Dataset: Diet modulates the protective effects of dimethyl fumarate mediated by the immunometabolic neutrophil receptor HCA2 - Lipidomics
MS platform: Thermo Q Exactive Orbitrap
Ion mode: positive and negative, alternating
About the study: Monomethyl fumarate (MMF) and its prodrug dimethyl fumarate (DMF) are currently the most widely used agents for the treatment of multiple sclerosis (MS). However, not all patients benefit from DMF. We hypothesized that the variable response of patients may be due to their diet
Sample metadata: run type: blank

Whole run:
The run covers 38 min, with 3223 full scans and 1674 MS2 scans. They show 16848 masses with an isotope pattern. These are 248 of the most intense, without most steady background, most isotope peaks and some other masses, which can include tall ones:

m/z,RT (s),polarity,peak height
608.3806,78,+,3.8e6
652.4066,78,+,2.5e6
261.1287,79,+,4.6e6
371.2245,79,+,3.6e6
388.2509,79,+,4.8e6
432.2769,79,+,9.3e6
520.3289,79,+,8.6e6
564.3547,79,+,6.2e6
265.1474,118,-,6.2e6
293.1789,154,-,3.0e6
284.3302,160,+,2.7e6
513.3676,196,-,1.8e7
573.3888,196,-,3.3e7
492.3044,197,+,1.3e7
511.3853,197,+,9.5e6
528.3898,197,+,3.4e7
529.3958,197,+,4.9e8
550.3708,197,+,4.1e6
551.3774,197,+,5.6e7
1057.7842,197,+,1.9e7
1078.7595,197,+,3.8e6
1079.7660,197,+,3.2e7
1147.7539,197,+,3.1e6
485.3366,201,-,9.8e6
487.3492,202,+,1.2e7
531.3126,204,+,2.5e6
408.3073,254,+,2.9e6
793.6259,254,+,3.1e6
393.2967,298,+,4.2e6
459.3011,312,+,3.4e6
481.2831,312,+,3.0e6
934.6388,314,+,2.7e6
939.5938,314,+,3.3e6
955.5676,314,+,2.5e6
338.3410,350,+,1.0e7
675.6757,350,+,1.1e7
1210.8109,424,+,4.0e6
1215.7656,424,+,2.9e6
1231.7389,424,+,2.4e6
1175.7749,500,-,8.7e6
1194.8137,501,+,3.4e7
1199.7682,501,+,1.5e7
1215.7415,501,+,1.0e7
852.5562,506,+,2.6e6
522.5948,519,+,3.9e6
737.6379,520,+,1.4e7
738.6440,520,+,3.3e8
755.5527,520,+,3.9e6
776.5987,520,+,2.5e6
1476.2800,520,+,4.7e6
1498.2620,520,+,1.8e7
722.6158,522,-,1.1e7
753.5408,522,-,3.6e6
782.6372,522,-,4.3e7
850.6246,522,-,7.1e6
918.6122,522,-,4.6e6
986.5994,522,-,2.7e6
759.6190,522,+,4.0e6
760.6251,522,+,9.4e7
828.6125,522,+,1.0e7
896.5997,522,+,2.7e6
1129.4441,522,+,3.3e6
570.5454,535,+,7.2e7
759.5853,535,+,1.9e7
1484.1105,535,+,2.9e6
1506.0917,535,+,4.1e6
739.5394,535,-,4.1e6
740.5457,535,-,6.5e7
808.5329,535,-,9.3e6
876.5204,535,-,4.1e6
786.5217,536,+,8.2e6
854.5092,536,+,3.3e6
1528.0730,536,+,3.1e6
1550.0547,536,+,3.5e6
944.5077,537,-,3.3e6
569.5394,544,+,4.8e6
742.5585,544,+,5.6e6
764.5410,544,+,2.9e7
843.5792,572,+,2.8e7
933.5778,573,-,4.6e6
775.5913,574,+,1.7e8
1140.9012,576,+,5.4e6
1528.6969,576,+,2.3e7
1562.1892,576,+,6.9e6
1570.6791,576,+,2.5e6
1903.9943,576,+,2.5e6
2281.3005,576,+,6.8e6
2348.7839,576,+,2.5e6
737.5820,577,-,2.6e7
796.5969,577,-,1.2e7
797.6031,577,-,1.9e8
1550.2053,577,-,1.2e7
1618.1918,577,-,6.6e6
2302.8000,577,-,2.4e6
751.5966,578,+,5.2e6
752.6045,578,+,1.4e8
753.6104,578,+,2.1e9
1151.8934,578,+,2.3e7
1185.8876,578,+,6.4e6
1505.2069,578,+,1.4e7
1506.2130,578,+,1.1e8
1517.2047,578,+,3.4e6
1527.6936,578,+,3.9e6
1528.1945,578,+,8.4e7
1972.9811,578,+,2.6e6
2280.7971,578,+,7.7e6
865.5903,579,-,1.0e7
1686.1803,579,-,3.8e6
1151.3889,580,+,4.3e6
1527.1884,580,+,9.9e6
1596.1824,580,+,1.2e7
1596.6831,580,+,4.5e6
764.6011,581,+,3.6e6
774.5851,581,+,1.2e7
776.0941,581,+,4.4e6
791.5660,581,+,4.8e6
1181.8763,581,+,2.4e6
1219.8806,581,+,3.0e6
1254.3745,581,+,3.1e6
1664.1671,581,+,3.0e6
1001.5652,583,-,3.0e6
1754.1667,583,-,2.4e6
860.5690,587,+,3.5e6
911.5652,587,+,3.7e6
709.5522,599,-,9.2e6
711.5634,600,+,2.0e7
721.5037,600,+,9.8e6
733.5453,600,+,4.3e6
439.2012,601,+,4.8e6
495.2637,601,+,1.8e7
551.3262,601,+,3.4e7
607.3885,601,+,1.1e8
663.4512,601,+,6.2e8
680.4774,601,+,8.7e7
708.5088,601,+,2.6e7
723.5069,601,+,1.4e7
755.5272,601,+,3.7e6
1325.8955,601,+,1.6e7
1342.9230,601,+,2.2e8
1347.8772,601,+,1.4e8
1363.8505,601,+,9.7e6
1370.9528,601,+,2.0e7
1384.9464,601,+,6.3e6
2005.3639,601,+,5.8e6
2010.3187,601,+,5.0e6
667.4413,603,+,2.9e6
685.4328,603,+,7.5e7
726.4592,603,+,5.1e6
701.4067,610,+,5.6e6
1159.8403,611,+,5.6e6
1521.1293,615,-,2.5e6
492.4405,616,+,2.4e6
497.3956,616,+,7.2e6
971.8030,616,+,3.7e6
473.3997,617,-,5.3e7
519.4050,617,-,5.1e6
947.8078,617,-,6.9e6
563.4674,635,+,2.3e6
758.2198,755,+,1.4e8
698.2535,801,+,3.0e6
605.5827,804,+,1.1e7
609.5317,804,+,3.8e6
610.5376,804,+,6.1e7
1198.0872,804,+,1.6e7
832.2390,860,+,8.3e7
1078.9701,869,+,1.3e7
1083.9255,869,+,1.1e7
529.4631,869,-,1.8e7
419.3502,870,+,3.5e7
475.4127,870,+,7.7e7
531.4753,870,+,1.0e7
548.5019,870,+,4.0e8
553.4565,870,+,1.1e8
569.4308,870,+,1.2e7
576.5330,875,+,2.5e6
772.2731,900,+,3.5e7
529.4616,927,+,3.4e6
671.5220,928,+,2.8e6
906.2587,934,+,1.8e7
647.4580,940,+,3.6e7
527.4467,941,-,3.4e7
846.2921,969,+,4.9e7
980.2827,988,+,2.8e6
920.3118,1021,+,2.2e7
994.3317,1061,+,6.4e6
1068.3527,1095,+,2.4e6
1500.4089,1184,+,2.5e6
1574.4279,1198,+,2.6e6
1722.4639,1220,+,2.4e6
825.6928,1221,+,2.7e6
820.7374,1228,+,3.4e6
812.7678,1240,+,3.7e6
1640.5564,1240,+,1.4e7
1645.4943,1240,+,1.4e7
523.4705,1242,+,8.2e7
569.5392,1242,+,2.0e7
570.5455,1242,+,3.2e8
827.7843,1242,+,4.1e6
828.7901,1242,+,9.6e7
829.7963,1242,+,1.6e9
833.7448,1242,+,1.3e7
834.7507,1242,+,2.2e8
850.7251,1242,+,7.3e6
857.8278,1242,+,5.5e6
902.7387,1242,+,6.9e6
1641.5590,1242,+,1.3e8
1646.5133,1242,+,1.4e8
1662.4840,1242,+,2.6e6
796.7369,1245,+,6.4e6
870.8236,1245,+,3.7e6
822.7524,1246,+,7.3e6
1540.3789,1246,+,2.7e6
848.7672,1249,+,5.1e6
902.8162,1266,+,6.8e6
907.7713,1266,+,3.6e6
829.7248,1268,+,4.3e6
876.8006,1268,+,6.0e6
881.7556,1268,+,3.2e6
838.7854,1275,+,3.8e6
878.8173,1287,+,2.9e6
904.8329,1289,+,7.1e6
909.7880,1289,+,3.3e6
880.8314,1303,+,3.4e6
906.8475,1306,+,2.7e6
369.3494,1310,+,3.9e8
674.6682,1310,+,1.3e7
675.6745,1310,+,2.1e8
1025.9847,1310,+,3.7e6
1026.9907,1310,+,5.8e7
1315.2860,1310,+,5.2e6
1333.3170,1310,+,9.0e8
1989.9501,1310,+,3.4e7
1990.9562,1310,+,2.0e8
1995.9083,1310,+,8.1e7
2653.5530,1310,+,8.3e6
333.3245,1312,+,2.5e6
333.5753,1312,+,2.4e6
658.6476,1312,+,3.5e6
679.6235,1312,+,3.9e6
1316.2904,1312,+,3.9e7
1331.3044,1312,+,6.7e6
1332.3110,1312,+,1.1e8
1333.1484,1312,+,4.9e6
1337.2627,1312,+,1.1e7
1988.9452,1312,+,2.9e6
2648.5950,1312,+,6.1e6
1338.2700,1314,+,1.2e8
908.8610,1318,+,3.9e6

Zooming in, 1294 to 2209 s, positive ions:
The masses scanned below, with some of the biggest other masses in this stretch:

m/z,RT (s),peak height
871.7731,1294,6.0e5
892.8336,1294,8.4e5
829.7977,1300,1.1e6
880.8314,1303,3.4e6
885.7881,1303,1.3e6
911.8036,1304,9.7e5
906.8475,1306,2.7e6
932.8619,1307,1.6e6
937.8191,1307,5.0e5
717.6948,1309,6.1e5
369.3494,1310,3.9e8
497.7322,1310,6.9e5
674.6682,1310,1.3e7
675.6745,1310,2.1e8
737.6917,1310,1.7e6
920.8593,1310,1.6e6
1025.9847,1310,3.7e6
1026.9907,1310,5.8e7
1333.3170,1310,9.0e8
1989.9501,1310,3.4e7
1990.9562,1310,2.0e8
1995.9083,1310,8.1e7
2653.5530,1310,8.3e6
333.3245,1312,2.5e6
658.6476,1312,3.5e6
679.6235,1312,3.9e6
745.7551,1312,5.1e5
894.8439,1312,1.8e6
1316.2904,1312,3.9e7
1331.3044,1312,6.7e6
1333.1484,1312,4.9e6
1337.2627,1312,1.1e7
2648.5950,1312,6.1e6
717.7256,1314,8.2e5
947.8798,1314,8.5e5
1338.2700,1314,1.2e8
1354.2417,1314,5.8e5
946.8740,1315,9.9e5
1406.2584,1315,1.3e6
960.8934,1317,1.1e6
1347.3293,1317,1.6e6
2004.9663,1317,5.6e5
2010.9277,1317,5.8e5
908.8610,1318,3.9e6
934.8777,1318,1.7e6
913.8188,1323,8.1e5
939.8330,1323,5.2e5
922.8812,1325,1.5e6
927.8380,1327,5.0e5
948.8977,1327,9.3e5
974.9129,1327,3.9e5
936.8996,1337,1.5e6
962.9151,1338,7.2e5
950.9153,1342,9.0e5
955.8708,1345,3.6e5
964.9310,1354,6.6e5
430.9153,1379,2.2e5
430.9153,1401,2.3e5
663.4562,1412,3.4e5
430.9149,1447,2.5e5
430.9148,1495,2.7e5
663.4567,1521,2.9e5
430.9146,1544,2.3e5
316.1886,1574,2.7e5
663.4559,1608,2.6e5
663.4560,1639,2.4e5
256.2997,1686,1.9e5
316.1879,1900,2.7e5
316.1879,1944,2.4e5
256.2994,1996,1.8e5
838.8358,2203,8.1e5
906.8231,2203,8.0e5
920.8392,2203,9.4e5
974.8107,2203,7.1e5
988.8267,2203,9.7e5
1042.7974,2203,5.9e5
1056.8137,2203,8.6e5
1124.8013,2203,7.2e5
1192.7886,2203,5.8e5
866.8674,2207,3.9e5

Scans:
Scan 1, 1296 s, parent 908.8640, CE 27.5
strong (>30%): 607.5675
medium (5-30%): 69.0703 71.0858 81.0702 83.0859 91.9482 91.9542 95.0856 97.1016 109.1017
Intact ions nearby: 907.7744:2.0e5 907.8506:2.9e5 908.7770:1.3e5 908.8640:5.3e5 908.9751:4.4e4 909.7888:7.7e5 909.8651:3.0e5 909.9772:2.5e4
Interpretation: Lipid: TG 54:0 (C57H110O6, [M+NH4]+).
Assigned peaks:
  607.5675 C39H75O4+
  109.1017 C8H13+
  97.1016 C7H13+
  95.0856 C7H11+
  83.0859 C6H11+
  81.0702 C6H9+
  71.0858 C5H11+
  69.0703 C5H9+

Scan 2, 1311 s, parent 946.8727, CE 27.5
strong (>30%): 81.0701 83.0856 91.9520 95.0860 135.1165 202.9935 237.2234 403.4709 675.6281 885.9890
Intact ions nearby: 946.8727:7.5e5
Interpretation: Ion formula probably C60H116NO6+.
Assigned peaks:
  675.6281 C44H83O4+
  237.2234 C16H29O+
  135.1165 C10H15+
  95.0860 C7H11+
  83.0856 C6H11+
  81.0701 C6H9+

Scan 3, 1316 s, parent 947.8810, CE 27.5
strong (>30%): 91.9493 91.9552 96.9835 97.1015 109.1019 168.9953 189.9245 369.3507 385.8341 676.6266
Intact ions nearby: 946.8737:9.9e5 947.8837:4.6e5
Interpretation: Ion formula probably C60H116NO6+. What was isolated is the M+1 isotope of that ion.

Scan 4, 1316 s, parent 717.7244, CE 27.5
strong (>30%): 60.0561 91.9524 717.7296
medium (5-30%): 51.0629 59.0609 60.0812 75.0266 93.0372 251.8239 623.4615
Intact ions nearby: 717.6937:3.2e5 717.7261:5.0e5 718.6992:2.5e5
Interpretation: Unknown.

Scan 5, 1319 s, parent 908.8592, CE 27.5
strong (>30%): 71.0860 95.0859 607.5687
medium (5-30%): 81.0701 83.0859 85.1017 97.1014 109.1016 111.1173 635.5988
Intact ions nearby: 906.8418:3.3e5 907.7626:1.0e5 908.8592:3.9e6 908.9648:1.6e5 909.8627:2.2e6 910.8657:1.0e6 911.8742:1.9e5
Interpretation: Lipid: TG 54:0 (C57H110O6, [M+NH4]+).
Assigned peaks:
  635.5988 C41H79O4+
  607.5687 C39H75O4+
  111.1173 C8H15+
  109.1016 C8H13+
  97.1014 C7H13+
  95.0859 C7H11+
  85.1017 C6H13+
  83.0859 C6H11+
  81.0701 C6H9+
  71.0860 C5H11+

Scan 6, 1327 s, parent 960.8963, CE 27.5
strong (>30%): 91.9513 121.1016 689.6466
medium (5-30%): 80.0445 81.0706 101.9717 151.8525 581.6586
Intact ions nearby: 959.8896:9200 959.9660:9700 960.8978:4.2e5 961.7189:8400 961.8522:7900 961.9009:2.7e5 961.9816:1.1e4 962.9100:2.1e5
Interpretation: Ion formula probably C61H118NO6+. Some main peaks are unassigned, so the spectrum may be mixed.

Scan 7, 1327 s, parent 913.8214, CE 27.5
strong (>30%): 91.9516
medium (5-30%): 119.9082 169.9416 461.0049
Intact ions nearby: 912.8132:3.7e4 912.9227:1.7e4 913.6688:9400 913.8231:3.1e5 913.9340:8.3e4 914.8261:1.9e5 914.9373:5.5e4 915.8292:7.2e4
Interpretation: Ion formula probably C59H109O6+.

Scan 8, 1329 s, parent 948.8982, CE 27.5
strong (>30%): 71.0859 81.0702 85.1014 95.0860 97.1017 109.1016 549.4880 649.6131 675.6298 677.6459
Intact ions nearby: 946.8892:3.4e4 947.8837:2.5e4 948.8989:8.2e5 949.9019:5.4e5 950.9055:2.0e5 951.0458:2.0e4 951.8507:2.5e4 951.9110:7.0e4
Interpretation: Lipid: TG 57:1 (C60H114O6, [M+NH4]+).
Assigned peaks:
  677.6459 C44H85O4+
  675.6298 C44H83O4+
  649.6131 C42H81O4+
  549.4880 C35H65O4+
  109.1016 C8H13+
  97.1017 C7H13+
  95.0860 C7H11+
  85.1014 C6H13+
  81.0702 C6H9+
  71.0859 C5H11+

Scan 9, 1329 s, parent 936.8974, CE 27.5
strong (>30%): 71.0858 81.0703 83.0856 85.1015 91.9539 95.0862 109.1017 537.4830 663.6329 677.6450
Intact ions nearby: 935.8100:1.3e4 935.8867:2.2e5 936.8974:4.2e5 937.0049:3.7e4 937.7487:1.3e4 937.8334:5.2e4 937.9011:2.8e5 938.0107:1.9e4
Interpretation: Ion formula probably C59H118NO6+. Class: Glycerolipids.
Assigned peaks:
  677.6450 C44H85O4+
  663.6329 C43H83O4+
  109.1017 C8H13+
  95.0862 C7H11+
  85.1015 C6H13+
  83.0856 C6H11+
  81.0703 C6H9+
  71.0858 C5H11+

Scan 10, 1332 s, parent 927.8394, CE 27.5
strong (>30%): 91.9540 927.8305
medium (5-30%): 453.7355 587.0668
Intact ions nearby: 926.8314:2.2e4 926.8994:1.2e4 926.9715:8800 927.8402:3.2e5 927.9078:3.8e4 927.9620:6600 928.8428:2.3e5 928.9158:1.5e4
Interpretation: Ion formula C58H112NaO6+; adduct and structure open. This ion alone may not settle the call. Some main peaks are unassigned, so the spectrum may be mixed.

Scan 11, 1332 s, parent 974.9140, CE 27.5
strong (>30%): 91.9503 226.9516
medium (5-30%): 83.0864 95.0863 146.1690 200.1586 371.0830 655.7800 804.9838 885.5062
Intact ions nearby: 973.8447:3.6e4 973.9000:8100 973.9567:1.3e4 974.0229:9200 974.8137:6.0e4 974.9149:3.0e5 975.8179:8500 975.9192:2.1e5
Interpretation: Ion formula C62H120NO6+; adduct and structure open. A better scan would help confirm this. Some main peaks are unassigned, so the spectrum may be mixed.

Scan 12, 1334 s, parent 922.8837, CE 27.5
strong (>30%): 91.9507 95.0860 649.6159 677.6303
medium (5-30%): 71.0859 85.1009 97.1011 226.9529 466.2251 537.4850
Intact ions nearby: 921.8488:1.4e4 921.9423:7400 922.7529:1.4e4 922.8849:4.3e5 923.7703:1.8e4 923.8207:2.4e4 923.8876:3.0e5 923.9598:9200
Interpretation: Ion formula C58H116NO6+; adduct and structure open. A better scan would help confirm this.
Assigned peaks:
  649.6159 C42H81O4+
  97.1011 C7H13+
  95.0860 C7H11+
  85.1009 C6H13+
  71.0859 C5H11+

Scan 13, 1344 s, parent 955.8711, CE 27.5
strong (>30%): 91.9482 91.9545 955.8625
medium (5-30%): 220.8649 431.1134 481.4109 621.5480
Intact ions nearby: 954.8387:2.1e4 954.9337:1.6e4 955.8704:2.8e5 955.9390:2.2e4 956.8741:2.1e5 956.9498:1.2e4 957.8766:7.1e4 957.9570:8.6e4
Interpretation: Ion formula probably C60H116NaO6+. This ion alone may not settle the call. Some main peaks are unassigned, so the spectrum may be mixed.

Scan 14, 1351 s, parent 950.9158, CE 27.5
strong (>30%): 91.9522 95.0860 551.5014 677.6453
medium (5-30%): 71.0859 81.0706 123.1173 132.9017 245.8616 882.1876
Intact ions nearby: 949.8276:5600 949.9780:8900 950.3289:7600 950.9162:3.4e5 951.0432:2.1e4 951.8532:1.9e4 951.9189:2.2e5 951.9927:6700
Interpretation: Lipid: TG 57:0 (C60H116O6, [M+NH4]+).
Assigned peaks:
  677.6453 C44H85O4+
  551.5014 C35H67O4+
  123.1173 C9H15+
  95.0860 C7H11+
  81.0706 C6H9+
  71.0859 C5H11+

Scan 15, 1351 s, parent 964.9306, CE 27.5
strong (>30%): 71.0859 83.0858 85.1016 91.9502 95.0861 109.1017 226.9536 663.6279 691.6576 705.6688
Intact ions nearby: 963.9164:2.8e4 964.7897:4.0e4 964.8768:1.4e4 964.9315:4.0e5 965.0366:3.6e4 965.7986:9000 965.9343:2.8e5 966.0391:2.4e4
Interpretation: Ion formula probably C61H122NO6+.
Assigned peaks:
  691.6576 C45H87O4+
  663.6279 C43H83O4+
  109.1017 C8H13+
  95.0861 C7H11+
  85.1016 C6H13+
  83.0858 C6H11+
  71.0859 C5H11+

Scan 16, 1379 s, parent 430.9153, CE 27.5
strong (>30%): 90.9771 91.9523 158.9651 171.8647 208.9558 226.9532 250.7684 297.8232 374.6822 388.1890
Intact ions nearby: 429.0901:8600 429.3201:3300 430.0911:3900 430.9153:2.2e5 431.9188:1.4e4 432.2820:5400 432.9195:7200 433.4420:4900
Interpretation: Likely salt cluster ion.

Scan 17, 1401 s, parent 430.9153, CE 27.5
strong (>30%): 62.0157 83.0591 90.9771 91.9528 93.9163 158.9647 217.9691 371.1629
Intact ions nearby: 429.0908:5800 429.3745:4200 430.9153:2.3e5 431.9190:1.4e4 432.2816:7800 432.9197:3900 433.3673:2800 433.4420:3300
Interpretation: Likely salt cluster ion.

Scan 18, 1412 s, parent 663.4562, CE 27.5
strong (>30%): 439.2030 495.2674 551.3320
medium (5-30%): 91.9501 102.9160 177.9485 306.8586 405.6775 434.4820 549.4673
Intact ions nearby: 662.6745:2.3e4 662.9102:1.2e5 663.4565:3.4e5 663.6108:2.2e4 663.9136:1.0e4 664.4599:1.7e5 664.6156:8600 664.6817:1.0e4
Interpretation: [M+H]+ of C42H63O4P; best candidate, uncertain: Tris(2,4-di-tert-butylphenyl)phosphate, CC(C)(C)c1ccc(OP(=O)(Oc2ccc(C(C)(C)C)cc2C(C)(C)C)Oc2ccc(C(C)(C)C)cc2C(C)(C)C)c(C(C)(C)C)c1. A better scan would help confirm this.
Chance of each structure for C42H63O4P [M+H]+:
  Tris(2,4-di-tert-butylphenyl)phosphate, CC(C)(C)c1ccc(OP(=O)(Oc2ccc(C(C)(C)C)cc2C(C)(C)C)Oc2ccc(C(C)(C)C)cc2C(C)(C)C)c(C(C)(C)C)c1 64%
  tris(3,5-ditert-butylphenyl) phosphate, CC(C)(C)c1cc(OP(=O)(Oc2cc(C(C)(C)C)cc(C(C)(C)C)c2)Oc2cc(C(C)(C)C)cc(C(C)(C)C)c2)cc(C(C)(C)C)c1 6%
  not listed 30%
Assigned peaks:
  551.3320 C34H48O4P+
  495.2674 C30H40O4P+
  439.2030 C26H32O4P+

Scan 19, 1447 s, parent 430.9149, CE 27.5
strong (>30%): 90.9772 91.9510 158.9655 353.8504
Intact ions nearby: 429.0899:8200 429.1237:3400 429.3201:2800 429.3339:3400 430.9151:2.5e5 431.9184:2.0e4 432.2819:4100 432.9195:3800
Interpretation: Likely salt cluster ion.

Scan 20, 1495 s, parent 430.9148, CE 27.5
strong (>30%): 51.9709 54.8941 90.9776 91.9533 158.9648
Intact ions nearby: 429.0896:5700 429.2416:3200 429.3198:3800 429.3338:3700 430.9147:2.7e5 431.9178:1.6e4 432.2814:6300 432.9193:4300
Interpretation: Likely salt cluster ion.

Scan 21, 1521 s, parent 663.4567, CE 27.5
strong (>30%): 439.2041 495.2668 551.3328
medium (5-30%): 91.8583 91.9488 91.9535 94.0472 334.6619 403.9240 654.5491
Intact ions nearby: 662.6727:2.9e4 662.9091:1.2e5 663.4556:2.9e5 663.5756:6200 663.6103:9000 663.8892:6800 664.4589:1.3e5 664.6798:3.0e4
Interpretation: [M+H]+ of C42H63O4P; best candidate, uncertain: Tris(2,4-di-tert-butylphenyl)phosphate, CC(C)(C)c1ccc(OP(=O)(Oc2ccc(C(C)(C)C)cc2C(C)(C)C)Oc2ccc(C(C)(C)C)cc2C(C)(C)C)c(C(C)(C)C)c1. A better scan would help confirm this.
Chance of each structure for C42H63O4P [M+H]+:
  Tris(2,4-di-tert-butylphenyl)phosphate, CC(C)(C)c1ccc(OP(=O)(Oc2ccc(C(C)(C)C)cc2C(C)(C)C)Oc2ccc(C(C)(C)C)cc2C(C)(C)C)c(C(C)(C)C)c1 64%
  tris(3,5-ditert-butylphenyl) phosphate, CC(C)(C)c1cc(OP(=O)(Oc2cc(C(C)(C)C)cc(C(C)(C)C)c2)Oc2cc(C(C)(C)C)cc(C(C)(C)C)c2)cc(C(C)(C)C)c1 6%
  not listed 30%
Assigned peaks:
  551.3328 C34H48O4P+
  495.2668 C30H40O4P+
  439.2041 C26H32O4P+

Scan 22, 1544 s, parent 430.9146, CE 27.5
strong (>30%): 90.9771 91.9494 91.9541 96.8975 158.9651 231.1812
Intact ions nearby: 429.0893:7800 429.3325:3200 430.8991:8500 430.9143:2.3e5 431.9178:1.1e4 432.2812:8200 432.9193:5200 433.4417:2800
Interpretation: Likely salt cluster ion.

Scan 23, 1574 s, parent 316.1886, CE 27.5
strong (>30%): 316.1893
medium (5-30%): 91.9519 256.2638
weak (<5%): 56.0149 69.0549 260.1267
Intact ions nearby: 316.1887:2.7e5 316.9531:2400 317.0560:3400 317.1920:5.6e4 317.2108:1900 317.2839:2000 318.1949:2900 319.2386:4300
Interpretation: Ion formula probably C17H27NNaO3+. A better scan would help confirm this.

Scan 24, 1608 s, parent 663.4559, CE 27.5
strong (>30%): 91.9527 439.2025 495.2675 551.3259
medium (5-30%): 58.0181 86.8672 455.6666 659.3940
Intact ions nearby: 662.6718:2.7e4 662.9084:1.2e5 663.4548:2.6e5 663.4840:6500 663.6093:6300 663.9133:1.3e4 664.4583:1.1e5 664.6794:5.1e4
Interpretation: [M+H]+ of C42H63O4P; best candidate, uncertain: Tris(2,4-di-tert-butylphenyl)phosphate, CC(C)(C)c1ccc(OP(=O)(Oc2ccc(C(C)(C)C)cc2C(C)(C)C)Oc2ccc(C(C)(C)C)cc2C(C)(C)C)c(C(C)(C)C)c1. A better scan would help confirm this.
Chance of each structure for C42H63O4P [M+H]+:
  Tris(2,4-di-tert-butylphenyl)phosphate, CC(C)(C)c1ccc(OP(=O)(Oc2ccc(C(C)(C)C)cc2C(C)(C)C)Oc2ccc(C(C)(C)C)cc2C(C)(C)C)c(C(C)(C)C)c1 64%
  tris(3,5-ditert-butylphenyl) phosphate, CC(C)(C)c1cc(OP(=O)(Oc2cc(C(C)(C)C)cc(C(C)(C)C)c2)Oc2cc(C(C)(C)C)cc(C(C)(C)C)c2)cc(C(C)(C)C)c1 6%
  not listed 30%
Assigned peaks:
  495.2675 C30H40O4P+
  439.2025 C26H32O4P+

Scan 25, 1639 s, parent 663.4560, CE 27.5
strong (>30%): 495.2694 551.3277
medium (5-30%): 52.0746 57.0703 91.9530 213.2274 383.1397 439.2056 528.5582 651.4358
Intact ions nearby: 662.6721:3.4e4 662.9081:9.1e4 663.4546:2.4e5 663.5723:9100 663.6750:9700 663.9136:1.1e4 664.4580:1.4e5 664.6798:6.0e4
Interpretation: [M+H]+ of C42H63O4P, probably Tris(2,4-di-tert-butylphenyl)phosphate, CC(C)(C)c1ccc(OP(=O)(Oc2ccc(C(C)(C)C)cc2C(C)(C)C)Oc2ccc(C(C)(C)C)cc2C(C)(C)C)c(C(C)(C)C)c1.
Chance of each structure for C42H63O4P [M+H]+:
  Tris(2,4-di-tert-butylphenyl)phosphate, CC(C)(C)c1ccc(OP(=O)(Oc2ccc(C(C)(C)C)cc2C(C)(C)C)Oc2ccc(C(C)(C)C)cc2C(C)(C)C)c(C(C)(C)C)c1 75%
  tris(3,5-ditert-butylphenyl) phosphate, CC(C)(C)c1cc(OP(=O)(Oc2cc(C(C)(C)C)cc(C(C)(C)C)c2)Oc2cc(C(C)(C)C)cc(C(C)(C)C)c2)cc(C(C)(C)C)c1 4%
  not listed 21%
Assigned peaks:
  551.3277 C34H48O4P+
  495.2694 C30H40O4P+
  439.2056 C26H32O4P+
  383.1397 C22H24O4P+
  57.0703 C4H9+ (*C(C)(C)C)

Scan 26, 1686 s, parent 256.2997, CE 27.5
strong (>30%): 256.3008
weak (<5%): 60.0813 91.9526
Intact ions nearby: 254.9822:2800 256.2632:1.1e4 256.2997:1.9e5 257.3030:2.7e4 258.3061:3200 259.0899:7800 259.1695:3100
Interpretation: Likely Trimethyltetradecylammonium, CCCCCCCCCCCCCC[N+](C)(C)C or a close isomer (C17H38N, [M]+). Class: Organonitrogen compounds.
Chance of each structure for C17H38N [M]+:
  Trimethyltetradecylammonium, CCCCCCCCCCCCCC[N+](C)(C)C 46%
  not listed 54%
Assigned peaks:
  256.3008 C17H38N+ (precursor)
  60.0813 C3H10N+

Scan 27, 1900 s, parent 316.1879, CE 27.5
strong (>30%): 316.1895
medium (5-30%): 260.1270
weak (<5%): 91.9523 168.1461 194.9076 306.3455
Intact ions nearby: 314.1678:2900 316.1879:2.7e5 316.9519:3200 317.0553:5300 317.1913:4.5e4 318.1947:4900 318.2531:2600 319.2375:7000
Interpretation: Ion formula probably C17H27NNaO3+.

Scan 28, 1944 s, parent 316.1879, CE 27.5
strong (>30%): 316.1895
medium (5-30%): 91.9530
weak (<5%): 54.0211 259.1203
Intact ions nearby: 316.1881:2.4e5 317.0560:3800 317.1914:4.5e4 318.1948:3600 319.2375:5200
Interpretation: Ion formula probably C17H27NNaO3+.

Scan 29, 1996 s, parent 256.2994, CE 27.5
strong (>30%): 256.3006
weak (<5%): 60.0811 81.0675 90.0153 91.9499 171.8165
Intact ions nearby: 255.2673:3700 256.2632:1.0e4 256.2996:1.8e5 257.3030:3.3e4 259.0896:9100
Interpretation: Ion formula C17H38N+; adduct and structure open.

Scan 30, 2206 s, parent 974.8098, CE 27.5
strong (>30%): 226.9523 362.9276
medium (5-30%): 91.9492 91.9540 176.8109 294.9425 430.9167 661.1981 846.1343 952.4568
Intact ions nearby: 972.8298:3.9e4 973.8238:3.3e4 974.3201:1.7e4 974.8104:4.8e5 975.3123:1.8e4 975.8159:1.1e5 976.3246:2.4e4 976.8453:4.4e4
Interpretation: Likely salt cluster ion.

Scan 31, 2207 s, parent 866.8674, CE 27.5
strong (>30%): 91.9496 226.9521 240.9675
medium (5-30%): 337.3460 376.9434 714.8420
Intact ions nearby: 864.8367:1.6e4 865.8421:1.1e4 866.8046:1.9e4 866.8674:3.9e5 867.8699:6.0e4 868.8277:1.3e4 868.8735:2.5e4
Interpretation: Reads as salt cluster ion (C14H16O24Na13+).

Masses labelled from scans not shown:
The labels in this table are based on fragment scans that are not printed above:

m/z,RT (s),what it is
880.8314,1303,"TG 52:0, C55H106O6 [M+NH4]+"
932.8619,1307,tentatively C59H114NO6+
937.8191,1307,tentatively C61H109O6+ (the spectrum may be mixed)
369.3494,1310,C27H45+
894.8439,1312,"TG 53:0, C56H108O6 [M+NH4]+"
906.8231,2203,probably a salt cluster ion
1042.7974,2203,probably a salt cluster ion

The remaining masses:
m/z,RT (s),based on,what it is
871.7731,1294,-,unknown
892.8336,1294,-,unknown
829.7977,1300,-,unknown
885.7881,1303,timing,probably [M+Na]+ of the molecule that gives 880.8314 (TG 52:0)
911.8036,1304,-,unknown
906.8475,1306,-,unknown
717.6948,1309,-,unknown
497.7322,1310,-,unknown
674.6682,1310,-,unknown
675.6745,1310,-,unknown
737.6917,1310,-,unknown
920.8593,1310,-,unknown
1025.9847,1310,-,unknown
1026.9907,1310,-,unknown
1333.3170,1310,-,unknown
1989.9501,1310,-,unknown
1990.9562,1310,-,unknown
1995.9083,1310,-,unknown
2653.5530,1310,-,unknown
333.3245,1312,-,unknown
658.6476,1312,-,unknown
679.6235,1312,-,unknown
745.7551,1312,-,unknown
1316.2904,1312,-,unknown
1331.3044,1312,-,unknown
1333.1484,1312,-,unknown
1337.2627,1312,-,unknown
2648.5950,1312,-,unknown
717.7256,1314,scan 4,unknown
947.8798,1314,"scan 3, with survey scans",probably an isotope peak of 946.8740
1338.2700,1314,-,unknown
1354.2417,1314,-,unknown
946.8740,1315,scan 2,tentatively C60H116NO6+
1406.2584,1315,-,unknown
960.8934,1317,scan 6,tentatively C61H118NO6+ (the spectrum may be mixed)
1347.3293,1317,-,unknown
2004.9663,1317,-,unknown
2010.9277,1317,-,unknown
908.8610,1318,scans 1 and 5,"TG 54:0, C57H110O6 [M+NH4]+"
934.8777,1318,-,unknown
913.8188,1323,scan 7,tentatively C59H109O6+
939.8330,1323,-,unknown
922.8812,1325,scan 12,probably C58H116NO6+
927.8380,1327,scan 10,probably C58H112NaO6+ (the spectrum may be mixed)
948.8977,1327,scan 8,"TG 57:1, C60H114O6 [M+NH4]+"
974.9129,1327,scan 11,probably C62H120NO6+ (the spectrum may be mixed)
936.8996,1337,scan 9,tentatively C59H118NO6+
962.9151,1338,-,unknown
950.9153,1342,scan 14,"TG 57:0, C60H116O6 [M+NH4]+"
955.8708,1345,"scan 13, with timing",probably [M+Na]+ of the molecule that gives 950.9153 (TG 57:0)
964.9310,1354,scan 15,tentatively C61H122NO6+
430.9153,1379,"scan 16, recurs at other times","probably a salt cluster ion (perhaps background, or a peak's tail)"
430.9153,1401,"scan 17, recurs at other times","probably a salt cluster ion (perhaps background, or a peak's tail)"
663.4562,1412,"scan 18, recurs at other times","tentatively Tris(2,4-di-tert-butylphenyl)phosphate, C42H63O4P [M+H]+, usually a lab contaminant (perhaps background, or a peak's tail)"
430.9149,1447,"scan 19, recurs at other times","probably a salt cluster ion (perhaps background, or a peak's tail)"
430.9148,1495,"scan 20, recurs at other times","probably a salt cluster ion (perhaps background, or a peak's tail)"
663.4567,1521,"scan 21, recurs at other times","tentatively Tris(2,4-di-tert-butylphenyl)phosphate, C42H63O4P [M+H]+, usually a lab contaminant (perhaps background, or a peak's tail)"
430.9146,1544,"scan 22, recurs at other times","probably a salt cluster ion (perhaps background, or a peak's tail)"
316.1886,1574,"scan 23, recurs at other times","tentatively C17H27NNaO3+ (perhaps background, or a peak's tail)"
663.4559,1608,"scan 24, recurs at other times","tentatively Tris(2,4-di-tert-butylphenyl)phosphate, C42H63O4P [M+H]+, usually a lab contaminant (perhaps background, or a peak's tail)"
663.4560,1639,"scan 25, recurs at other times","likely Tris(2,4-di-tert-butylphenyl)phosphate, C42H63O4P [M+H]+, usually a lab contaminant (perhaps background, or a peak's tail)"
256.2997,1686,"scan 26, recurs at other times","likely Trimethyltetradecylammonium or an isomer, C17H38N [M]+, usually a lab contaminant (perhaps background, or a peak's tail)"
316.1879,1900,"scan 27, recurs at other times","tentatively C17H27NNaO3+ (perhaps background, or a peak's tail)"
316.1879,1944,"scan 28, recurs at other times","tentatively C17H27NNaO3+ (perhaps background, or a peak's tail)"
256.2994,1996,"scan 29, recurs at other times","probably C17H38N+ (perhaps background, or a peak's tail)"
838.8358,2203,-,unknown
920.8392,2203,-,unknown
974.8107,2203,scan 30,probably a salt cluster ion
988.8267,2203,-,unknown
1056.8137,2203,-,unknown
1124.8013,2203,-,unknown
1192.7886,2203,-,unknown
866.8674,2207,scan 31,probably a salt cluster ion

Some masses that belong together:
- At 1303 s, 2 masses probably come from one molecule, TG 52:0 (C55H106O6): 880.8314 [M+NH4]+ and 885.7881 [M+Na]+.
- At 1342 s, 2 masses probably come from one molecule, TG 57:0 (C60H116O6): 950.9153 [M+NH4]+ and 955.8708 [M+Na]+.